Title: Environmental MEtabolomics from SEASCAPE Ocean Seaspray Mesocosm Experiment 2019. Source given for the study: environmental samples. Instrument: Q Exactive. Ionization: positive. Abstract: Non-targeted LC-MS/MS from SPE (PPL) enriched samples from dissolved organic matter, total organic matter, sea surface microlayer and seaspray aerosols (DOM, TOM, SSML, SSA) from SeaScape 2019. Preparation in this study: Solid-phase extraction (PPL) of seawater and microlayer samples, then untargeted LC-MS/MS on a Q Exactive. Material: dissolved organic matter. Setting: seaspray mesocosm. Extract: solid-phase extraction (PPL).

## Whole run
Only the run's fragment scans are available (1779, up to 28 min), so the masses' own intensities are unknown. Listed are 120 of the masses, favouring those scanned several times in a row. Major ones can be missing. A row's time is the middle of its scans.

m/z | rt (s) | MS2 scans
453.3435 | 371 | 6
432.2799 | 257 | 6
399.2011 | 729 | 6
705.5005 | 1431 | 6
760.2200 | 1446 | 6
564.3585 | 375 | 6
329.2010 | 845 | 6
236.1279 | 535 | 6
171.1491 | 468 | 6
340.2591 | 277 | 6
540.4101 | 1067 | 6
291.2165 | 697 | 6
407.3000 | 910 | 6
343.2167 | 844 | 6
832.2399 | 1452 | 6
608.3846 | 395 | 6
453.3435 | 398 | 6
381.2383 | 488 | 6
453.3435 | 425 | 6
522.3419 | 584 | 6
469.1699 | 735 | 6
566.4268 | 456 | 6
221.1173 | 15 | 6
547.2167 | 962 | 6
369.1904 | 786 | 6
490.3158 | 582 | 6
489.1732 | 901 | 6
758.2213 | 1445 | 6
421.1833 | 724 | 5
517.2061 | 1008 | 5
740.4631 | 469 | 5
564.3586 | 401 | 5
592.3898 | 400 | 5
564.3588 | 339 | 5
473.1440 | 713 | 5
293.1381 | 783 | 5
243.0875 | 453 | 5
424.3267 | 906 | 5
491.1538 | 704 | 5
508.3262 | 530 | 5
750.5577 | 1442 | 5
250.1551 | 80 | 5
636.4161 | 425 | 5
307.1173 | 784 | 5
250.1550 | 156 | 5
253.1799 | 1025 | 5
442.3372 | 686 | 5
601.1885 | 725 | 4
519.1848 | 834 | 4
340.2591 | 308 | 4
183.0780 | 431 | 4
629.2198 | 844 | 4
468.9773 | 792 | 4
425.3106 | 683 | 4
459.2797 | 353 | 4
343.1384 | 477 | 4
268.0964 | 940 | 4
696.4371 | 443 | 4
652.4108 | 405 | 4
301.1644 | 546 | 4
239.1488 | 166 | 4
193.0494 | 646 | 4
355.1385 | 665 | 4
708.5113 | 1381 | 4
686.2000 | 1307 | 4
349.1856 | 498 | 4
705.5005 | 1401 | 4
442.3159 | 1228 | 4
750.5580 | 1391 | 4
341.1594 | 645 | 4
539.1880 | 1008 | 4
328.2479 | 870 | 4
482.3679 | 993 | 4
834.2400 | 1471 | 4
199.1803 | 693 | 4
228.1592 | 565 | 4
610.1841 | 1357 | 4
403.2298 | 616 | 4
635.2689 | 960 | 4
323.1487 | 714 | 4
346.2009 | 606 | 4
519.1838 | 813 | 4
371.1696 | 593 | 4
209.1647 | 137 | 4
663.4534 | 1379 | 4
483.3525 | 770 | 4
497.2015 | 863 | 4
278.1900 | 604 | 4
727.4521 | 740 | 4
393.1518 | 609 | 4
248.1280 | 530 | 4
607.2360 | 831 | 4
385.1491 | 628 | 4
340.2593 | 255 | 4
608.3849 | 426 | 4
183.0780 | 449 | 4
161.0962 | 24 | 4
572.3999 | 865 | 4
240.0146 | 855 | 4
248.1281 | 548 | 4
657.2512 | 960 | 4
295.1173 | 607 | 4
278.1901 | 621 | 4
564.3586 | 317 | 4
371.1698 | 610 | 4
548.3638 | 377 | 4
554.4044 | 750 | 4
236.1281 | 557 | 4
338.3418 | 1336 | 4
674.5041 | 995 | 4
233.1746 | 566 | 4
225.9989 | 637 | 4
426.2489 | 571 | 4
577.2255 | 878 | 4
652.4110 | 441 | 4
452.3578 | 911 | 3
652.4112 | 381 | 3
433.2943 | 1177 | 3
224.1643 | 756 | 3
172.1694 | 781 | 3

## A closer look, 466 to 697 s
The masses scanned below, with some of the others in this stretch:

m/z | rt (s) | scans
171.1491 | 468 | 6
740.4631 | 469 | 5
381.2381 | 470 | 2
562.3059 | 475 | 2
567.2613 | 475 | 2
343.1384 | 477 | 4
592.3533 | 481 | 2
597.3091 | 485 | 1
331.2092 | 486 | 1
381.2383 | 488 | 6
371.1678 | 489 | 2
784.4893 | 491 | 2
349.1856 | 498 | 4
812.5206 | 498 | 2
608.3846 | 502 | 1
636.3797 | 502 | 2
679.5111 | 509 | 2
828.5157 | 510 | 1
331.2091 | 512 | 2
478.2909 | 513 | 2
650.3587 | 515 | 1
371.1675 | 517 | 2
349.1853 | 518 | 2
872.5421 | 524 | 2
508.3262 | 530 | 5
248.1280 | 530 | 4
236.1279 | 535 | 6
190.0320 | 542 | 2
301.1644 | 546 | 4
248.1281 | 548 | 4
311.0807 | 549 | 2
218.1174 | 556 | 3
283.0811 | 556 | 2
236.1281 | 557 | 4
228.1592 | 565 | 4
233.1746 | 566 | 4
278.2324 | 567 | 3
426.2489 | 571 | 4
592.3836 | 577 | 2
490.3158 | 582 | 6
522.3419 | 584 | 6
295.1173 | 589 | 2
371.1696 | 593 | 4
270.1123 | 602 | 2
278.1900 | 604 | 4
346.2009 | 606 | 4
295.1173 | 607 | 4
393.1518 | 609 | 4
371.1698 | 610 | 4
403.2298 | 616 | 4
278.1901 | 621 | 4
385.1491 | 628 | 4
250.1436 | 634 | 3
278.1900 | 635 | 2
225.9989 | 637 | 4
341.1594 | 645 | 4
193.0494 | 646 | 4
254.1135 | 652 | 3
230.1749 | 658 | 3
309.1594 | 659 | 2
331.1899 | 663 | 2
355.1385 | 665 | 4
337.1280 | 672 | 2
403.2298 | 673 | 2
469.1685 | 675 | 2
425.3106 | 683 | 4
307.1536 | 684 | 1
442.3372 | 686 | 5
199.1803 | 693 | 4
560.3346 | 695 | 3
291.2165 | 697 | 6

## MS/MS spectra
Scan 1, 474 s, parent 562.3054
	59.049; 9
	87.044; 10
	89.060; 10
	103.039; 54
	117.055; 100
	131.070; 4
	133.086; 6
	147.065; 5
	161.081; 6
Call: [M+NH4]+ of C23H44O14; best candidate, uncertain: COC(=O)COCCOCCOCCOCCOCCOCCOCCOCCOCCOCC(=O)O. Confidence 0.63. Class: Carboxylic acids and derivatives.
Structure candidates for C23H44O14 [M+NH4]+, most likely first: COC(=O)COCCOCCOCCOCCOCCOCCOCCOCCOCCOCC(=O)O: 0.63; none of these: 0.37

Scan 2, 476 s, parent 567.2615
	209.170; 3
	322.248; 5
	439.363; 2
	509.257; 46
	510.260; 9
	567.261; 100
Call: Appears at about the same time as scan 1, and together they fit one molecule, C23H44O14, as [M+NH4]+ there and [M+Na]+ here. [M+Na]+ of C23H44O14; best candidate, uncertain: COC(=O)COCCOCCOCCOCCOCCOCCOCCOCCOCCOCC(=O)O. Confidence 0.57. Class: Carboxylic acids and derivatives. Another ion of the same compound would help confirm this.

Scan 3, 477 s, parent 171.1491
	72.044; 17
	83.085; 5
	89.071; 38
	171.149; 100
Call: Peaks explained: 89.071 C3H9N2O+, 83.085 C6H11+, 72.044 C3H6NO+. Likely formula C9H18N2O ([M+H]+, ion C9H19N2O+). Confidence 0.90.
Structure candidates for C9H18N2O [M+H]+, most likely first: 3-Cyclohexyl-1,1-dimethylurea, CN(C)C(=O)NC1CCCCC1: 0.28; none of these: 0.72

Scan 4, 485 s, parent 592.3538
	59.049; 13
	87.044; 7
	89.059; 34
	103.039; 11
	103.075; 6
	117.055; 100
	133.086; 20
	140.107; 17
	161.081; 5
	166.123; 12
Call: Assigned ions: 117.055 C5H9O3+, 89.059 C4H9O2+. [M+NH4]+ of C25H50O14, probably COC(=O)COCCOCCOCCOCCOCCOCCOCCOCCOCCOCCOCCO. Confidence 0.71. Class: Carboxylic acids and derivatives.
Structure candidates for C25H50O14 [M+NH4]+, most likely first: COC(=O)COCCOCCOCCOCCOCCOCCOCCOCCOCCOCCOCCO: 0.71; O=C(O)CCOCCOCCOCCOCCOCCOCCOCCOCCOCCOCCOCCO: 0.03; none of these: 0.26

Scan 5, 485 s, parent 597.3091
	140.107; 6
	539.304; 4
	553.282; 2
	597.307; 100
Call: Appears at about the same time as scan 4, and the two masses fit one molecule, C25H50O14, as [M+NH4]+ there and [M+Na]+ here. So this ion is probably C25H50NaO14+.

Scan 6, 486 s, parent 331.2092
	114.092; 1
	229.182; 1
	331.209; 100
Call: Ion formula C15H32NaO6+; adduct and structure open. Another ion of the same compound would help confirm this.

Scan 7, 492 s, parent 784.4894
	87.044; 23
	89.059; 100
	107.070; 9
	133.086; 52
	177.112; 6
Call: [M+NH4]+ of C34H70O18, probably HO-PEG17-OH, OCCOCCOCCOCCOCCOCCOCCOCCOCCOCCOCCOCCOCCOCCOCCOCCOCCO. Confidence 0.87. Class: Organooxygen compounds.
Structure candidates for C34H70O18 [M+NH4]+, most likely first: HO-PEG17-OH, OCCOCCOCCOCCOCCOCCOCCOCCOCCOCCOCCOCCOCCOCCOCCOCCOCCO: 0.87; none of these: 0.13

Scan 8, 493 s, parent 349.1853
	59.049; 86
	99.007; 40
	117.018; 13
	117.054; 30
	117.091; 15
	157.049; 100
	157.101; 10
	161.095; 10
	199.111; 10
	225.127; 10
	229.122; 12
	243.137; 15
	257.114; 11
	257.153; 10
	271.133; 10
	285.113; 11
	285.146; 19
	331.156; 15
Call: Likely formula C16H28O8 ([M+H]+, ion C16H29O8+). Confidence 0.89.

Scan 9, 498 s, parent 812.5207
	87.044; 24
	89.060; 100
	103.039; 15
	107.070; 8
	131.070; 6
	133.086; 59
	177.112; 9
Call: Fragments: 133.086 C6H13O3+, 103.039 C4H7O3+, 89.060 C4H9O2+, 87.044 C4H7O2+. Likely formula C36H74O18 ([M+NH4]+, ion C36H78NO18+). Confidence 0.87. Class: Organooxygen compounds.

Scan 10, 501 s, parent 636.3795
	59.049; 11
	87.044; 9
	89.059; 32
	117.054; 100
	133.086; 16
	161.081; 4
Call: [M+NH4]+ of C27H54O15, probably COC(=O)COCCOCCOCCOCCOCCOCCOCCOCCOCCOCCOCCOCCO. Confidence 0.74. Class: Carboxylic acids and derivatives.
Structure candidates for C27H54O15 [M+NH4]+, most likely first: COC(=O)COCCOCCOCCOCCOCCOCCOCCOCCOCCOCCOCCOCCO: 0.74; O=C(O)CCOCCOCCOCCOCCOCCOCCOCCOCCOCCOCCOCCOCCO: 0.06; none of these: 0.20

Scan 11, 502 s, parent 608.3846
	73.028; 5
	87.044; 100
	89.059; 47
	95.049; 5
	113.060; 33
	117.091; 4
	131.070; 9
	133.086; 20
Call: [M+NH4]+ of C26H54O14, probably HO-PEG13-OH, OCCOCCOCCOCCOCCOCCOCCOCCOCCOCCOCCOCCOCCO. Confidence 0.79. Class: Organooxygen compounds.
Structure candidates for C26H54O14 [M+NH4]+, most likely first: HO-PEG13-OH, OCCOCCOCCOCCOCCOCCOCCOCCOCCOCCOCCOCCOCCO: 0.79; none of these: 0.21

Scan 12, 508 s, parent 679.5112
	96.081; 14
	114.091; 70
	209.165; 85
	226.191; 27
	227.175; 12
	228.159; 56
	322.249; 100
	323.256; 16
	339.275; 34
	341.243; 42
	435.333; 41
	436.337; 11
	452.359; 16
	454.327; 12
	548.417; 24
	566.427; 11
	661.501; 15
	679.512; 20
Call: Losses from the precursor: H2O to 661.501. Ion formula probably C36H67N6O6+. A better scan would help confirm this. Confidence 0.79.

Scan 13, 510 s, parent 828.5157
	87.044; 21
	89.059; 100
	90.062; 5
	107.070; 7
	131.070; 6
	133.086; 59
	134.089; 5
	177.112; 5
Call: [M+NH4]+ of C36H74O19; best candidate, uncertain: OCCOCCOCCOCCOCCOCCOCCOCCOCCOCCOCCOCCOCCOCCOCCOCCOCCOCCO. Confidence 0.69. Class: Organooxygen compounds.
Structure candidates for C36H74O19 [M+NH4]+, most likely first: OCCOCCOCCOCCOCCOCCOCCOCCOCCOCCOCCOCCOCCOCCOCCOCCOCCOCCO: 0.69; none of these: 0.31

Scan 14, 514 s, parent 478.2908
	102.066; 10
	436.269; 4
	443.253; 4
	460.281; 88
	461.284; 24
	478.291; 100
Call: Losses from the precursor: H2O to 460.281. Assigned ions: 460.281 C25H38N3O5+, 436.269 C24H38NO6+, 102.066 C3H8N3O+. Likely formula C25H39N3O6 ([M+H]+, ion C25H40N3O6+). Confidence 0.88.

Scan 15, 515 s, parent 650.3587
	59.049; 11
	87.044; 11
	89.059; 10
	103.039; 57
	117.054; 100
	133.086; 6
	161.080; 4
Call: Assigned ions: 117.054 C5H9O3+, 103.039 C4H7O3+, 87.044 C4H7O2+. [M+NH4]+ of C27H52O16, probably COC(=O)COCCOCCOCCOCCOCCOCCOCCOCCOCCOCCOCCOCC(=O)O. Confidence 0.71. Class: Carboxylic acids and derivatives.
Structure candidates for C27H52O16 [M+NH4]+, most likely first: COC(=O)COCCOCCOCCOCCOCCOCCOCCOCCOCCOCCOCCOCC(=O)O: 0.71; none of these: 0.29

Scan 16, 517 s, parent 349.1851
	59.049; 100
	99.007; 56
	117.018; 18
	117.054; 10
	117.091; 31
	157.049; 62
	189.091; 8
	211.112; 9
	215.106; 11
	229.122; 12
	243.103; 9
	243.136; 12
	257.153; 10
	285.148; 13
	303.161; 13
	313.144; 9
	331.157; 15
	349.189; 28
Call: Likely formula C16H28O8 ([M+H]+, ion C16H29O8+). Confidence 0.89.

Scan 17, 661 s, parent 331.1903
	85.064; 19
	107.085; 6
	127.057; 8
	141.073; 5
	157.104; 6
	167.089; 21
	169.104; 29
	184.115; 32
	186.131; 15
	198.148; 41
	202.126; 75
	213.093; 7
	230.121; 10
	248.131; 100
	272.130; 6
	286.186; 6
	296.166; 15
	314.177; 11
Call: Ion formula C20H27O4+; adduct and structure open. A better scan would help confirm this. Some main peaks are unassigned, so the spectrum may be mixed.

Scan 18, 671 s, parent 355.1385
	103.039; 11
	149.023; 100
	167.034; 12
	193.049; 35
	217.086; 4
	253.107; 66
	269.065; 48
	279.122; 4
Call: Fragment formulas: 269.065 C12H13O7+, 253.107 C13H17O5+, 193.049 C10H9O4+, 149.023 C8H5O3+. Likely formula C17H22O8 ([M+H]+, ion C17H23O8+). Confidence 0.89. Class: Benzene and substituted derivatives.

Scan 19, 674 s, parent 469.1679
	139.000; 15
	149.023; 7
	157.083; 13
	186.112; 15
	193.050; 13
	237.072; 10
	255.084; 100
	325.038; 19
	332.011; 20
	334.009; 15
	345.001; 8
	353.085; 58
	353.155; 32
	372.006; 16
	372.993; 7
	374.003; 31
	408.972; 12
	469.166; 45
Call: Assigned product ions: 353.085 C14H18NaO9+, 255.084 C10H16NaO6+. Ion formula probably C20H30NaO11+. Confidence 0.65.

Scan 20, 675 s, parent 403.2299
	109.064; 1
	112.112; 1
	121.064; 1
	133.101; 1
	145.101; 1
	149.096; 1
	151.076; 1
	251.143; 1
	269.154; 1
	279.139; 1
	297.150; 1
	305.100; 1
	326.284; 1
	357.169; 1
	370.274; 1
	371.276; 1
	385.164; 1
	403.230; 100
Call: Assigned ions: 251.143 C18H19O+, 121.064 C8H9O+, 109.064 C7H9O+. Likely formula C24H34O3S ([M+H]+, ion C24H35O3S+).

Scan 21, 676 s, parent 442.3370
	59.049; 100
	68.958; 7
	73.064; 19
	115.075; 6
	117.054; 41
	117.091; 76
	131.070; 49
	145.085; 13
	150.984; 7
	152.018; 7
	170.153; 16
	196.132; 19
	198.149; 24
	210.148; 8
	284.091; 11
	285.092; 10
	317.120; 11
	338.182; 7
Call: Ion formula C21H48NO8+; adduct and structure open. Confidence 0.97. Class: Organooxygen compounds.

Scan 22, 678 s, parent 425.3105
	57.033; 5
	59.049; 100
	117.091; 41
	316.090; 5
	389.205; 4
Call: [M+H]+, C21H44O8, CC(O)COC(C)COC(C)COC(C)COC(C)COC(C)COC(C)CO, PPG (7) [level 2]. Class: Organic oxygen compounds > Organooxygen compounds.

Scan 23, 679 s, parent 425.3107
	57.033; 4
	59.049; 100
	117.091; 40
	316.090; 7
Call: Formula C21H44O8, ion [M+H]+. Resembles PPG (7) (CC(O)COC(C)COC(C)COC(C)COC(C)COC(C)COC(C)CO) but not peak for peak; possibly an isomer. Class: Organic oxygen compounds > Organooxygen compounds.

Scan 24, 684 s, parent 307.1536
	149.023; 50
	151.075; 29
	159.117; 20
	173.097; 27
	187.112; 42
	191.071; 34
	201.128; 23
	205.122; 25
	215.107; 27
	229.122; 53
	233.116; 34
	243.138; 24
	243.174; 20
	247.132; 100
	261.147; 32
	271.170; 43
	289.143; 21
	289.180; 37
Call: Losses from the precursor: H2O to 289.143, CH2O2 to 261.147, C2H4O2 to 247.132, CH2O2 + H2O to 243.138. Likely formula C17H22O5 ([M+H]+, ion C17H23O5+). Confidence 0.87.

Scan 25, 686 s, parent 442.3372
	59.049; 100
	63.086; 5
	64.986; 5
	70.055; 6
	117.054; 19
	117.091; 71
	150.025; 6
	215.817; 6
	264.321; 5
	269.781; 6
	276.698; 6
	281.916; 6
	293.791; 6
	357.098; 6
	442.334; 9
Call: Appears at about the same time as scan 22, and together they fit one molecule, C21H44O8, as [M+H]+ there and [M+NH4]+ here. [M+NH4]+ of C21H44O8, probably PPG (7), CC(O)COC(C)COC(C)COC(C)COC(C)COC(C)COC(C)CO. Confidence 0.86. Class: Organooxygen compounds. A better scan would help confirm this.
Structure candidates for C21H44O8 [M+NH4]+, most likely first: PPG (7), CC(O)COC(C)COC(C)COC(C)COC(C)COC(C)COC(C)CO: 0.86; none of these: 0.14

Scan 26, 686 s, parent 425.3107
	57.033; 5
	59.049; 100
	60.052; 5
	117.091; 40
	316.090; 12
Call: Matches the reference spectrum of PPG (7). Formula C21H44O8, ion [M+H]+, structure CC(COC(C)CO)OCC(C)OCC(C)OCC(C)OCC(C)OCC(C)O. Compound class: Organic oxygen compounds / Organooxygen compounds.

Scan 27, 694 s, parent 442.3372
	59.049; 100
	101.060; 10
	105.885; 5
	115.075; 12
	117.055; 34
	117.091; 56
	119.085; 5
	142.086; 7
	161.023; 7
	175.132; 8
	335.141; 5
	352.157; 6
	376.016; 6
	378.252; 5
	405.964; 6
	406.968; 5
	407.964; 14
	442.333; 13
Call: This mass peaks at the same time as that of scan 22, and the two masses fit one molecule, C21H44O8, as [M+H]+ there and [M+NH4]+ here. Fragments: 175.132 C9H19O3+, 117.091 C6H13O2+, 117.055 C5H9O3+, 115.075 C6H11O2+, 101.060 C5H9O2+, 59.049 C3H7O+. [M+NH4]+ of C21H44O8, probably PPG (7), CC(O)COC(C)COC(C)COC(C)COC(C)COC(C)COC(C)CO. Confidence 0.83. Class: Organooxygen compounds.
Structure candidates for C21H44O8 [M+NH4]+, most likely first: PPG (7), CC(O)COC(C)COC(C)COC(C)COC(C)COC(C)COC(C)CO: 0.83; none of these: 0.17

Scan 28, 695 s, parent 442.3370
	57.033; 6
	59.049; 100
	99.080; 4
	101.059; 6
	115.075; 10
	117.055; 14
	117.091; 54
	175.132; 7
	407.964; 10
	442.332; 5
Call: This mass peaks at the same time as that of scan 22, and together they fit one molecule, C21H44O8, as [M+H]+ there and [M+NH4]+ here. Peaks explained: 117.091 C6H13O2+, 59.049 C3H7O+. [M+NH4]+ of C21H44O8, probably PPG (7), CC(O)COC(C)COC(C)COC(C)COC(C)COC(C)COC(C)CO. Confidence 0.81. Class: Organooxygen compounds.
Structure candidates for C21H44O8 [M+NH4]+, most likely first: PPG (7), CC(O)COC(C)COC(C)COC(C)COC(C)COC(C)COC(C)CO: 0.81; CC(O)COCC(C)OCC(C)OCC(C)OCC(C)OCC(C)OCC(C)O: 0.03; none of these: 0.16

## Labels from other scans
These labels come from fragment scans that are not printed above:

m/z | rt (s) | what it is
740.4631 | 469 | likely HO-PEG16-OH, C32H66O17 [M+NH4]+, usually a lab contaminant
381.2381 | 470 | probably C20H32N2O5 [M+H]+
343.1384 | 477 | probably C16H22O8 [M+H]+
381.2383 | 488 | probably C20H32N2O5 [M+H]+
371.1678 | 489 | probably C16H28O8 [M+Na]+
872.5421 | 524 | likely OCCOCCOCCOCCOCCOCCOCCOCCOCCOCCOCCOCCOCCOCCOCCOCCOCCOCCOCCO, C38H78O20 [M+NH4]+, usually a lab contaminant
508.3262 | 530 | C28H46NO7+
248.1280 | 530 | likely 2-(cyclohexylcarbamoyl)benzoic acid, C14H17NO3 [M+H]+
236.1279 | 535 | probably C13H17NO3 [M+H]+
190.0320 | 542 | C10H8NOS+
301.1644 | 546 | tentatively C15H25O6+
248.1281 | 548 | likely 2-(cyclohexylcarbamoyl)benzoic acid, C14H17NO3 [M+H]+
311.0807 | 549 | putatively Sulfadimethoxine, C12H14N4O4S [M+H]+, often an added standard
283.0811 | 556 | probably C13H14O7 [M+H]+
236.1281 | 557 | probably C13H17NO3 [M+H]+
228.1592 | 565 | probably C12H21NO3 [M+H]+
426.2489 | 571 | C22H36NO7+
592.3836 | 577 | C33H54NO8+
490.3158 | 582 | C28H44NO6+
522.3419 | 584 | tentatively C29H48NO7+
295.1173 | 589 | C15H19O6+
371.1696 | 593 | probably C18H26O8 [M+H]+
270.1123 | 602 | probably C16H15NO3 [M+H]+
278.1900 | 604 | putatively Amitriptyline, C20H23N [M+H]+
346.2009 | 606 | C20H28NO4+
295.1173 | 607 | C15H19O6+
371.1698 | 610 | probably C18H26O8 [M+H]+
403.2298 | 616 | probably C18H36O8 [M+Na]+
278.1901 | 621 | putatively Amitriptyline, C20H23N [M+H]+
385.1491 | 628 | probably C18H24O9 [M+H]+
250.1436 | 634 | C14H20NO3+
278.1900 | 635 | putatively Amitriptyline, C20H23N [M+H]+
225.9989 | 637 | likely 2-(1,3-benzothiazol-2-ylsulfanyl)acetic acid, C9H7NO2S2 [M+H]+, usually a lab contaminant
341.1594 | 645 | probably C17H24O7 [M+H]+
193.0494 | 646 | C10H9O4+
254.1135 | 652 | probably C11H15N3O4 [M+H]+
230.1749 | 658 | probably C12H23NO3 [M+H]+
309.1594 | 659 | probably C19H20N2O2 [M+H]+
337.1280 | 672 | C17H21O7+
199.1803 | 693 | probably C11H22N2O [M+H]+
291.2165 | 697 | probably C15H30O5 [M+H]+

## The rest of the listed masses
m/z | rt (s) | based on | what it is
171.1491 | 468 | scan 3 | probably C9H18N2O [M+H]+
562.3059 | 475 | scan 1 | tentatively COC(=O)COCCOCCOCCOCCOCCOCCOCCOCCOCCOCC(=O)O, C23H44O14 [M+NH4]+, usually a lab contaminant
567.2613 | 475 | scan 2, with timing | probably [M+Na]+ of the molecule that gives 562.3059 (tentatively COC(=O)COCCOCCOCCOCCOCCOCCOCCOCCOCCOCC(=O)O), usually a lab contaminant
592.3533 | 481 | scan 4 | likely COC(=O)COCCOCCOCCOCCOCCOCCOCCOCCOCCOCCOCCO, C25H50O14 [M+NH4]+, usually a lab contaminant
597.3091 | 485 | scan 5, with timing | probably [M+Na]+ of the molecule that gives 592.3533 (likely COC(=O)COCCOCCOCCOCCOCCOCCOCCOCCOCCOCCOCCO), usually a lab contaminant
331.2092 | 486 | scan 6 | probably C15H32NaO6+
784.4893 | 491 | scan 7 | likely HO-PEG17-OH, C34H70O18 [M+NH4]+, usually a lab contaminant
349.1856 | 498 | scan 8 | probably C16H28O8 [M+H]+
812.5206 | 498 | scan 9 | probably C36H74O18 [M+NH4]+
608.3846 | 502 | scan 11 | likely HO-PEG13-OH, C26H54O14 [M+NH4]+, usually a lab contaminant
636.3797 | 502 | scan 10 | likely COC(=O)COCCOCCOCCOCCOCCOCCOCCOCCOCCOCCOCCOCCO, C27H54O15 [M+NH4]+, usually a lab contaminant
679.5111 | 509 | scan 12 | tentatively C36H67N6O6+
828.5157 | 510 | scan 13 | tentatively OCCOCCOCCOCCOCCOCCOCCOCCOCCOCCOCCOCCOCCOCCOCCOCCOCCOCCO, C36H74O19 [M+NH4]+, usually a lab contaminant
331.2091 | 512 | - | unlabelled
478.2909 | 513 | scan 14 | probably C25H39N3O6 [M+H]+
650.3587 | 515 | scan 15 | likely COC(=O)COCCOCCOCCOCCOCCOCCOCCOCCOCCOCCOCCOCC(=O)O, C27H52O16 [M+NH4]+, usually a lab contaminant
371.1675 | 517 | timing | probably [M+Na]+ of the molecule that gives 349.1853 (C16H28O8)
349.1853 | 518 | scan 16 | probably C16H28O8 [M+H]+
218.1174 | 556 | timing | probably [M+H-H2O]+ of the molecule that gives 236.1281 (C13H17NO3)
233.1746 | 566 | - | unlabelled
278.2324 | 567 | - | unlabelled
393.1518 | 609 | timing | probably [M+Na]+ of the molecule that gives 371.1698 (C18H26O8)
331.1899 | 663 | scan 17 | probably C20H27O4+ (the spectrum may be mixed)
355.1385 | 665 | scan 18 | probably C17H22O8 [M+H]+
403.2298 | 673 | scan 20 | probably C24H34O3S [M+H]+
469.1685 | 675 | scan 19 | tentatively C20H30NaO11+
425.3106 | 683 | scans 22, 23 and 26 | putatively PPG (7), C21H44O8 [M+H]+, usually a lab contaminant
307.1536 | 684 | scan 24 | probably C17H22O5 [M+H]+
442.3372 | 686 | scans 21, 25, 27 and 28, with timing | probably [M+NH4]+ of the molecule that gives 425.3106 (putatively PPG (7)), usually a lab contaminant
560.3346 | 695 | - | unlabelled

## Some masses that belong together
- At 475 s, 2 masses probably come from one molecule, tentatively COC(=O)COCCOCCOCCOCCOCCOCCOCCOCCOCCOCC(=O)O (C23H44O14), usually a lab contaminant: 562.3059 [M+NH4]+ and 567.2613 [M+Na]+.
- At 481 s, 2 masses probably come from one molecule, likely COC(=O)COCCOCCOCCOCCOCCOCCOCCOCCOCCOCCOCCO (C25H50O14), usually a lab contaminant: 592.3533 [M+NH4]+ and 597.3091 [M+Na]+.
- At 518 s, 2 masses probably come from one molecule, C16H28O8: 349.1853 [M+H]+ and 371.1675 [M+Na]+.
- At 557 s, 2 masses probably come from one molecule, C13H17NO3: 236.1281 [M+H]+ and 218.1174 [M+H-H2O]+.
- At 610 s, 2 masses probably come from one molecule, C18H26O8: 371.1698 [M+H]+ and 393.1518 [M+Na]+.
- At 683 s, 2 masses probably come from one molecule, putatively PPG (7) (C21H44O8), usually a lab contaminant: 425.3106 [M+H]+ and 442.3372 [M+NH4]+.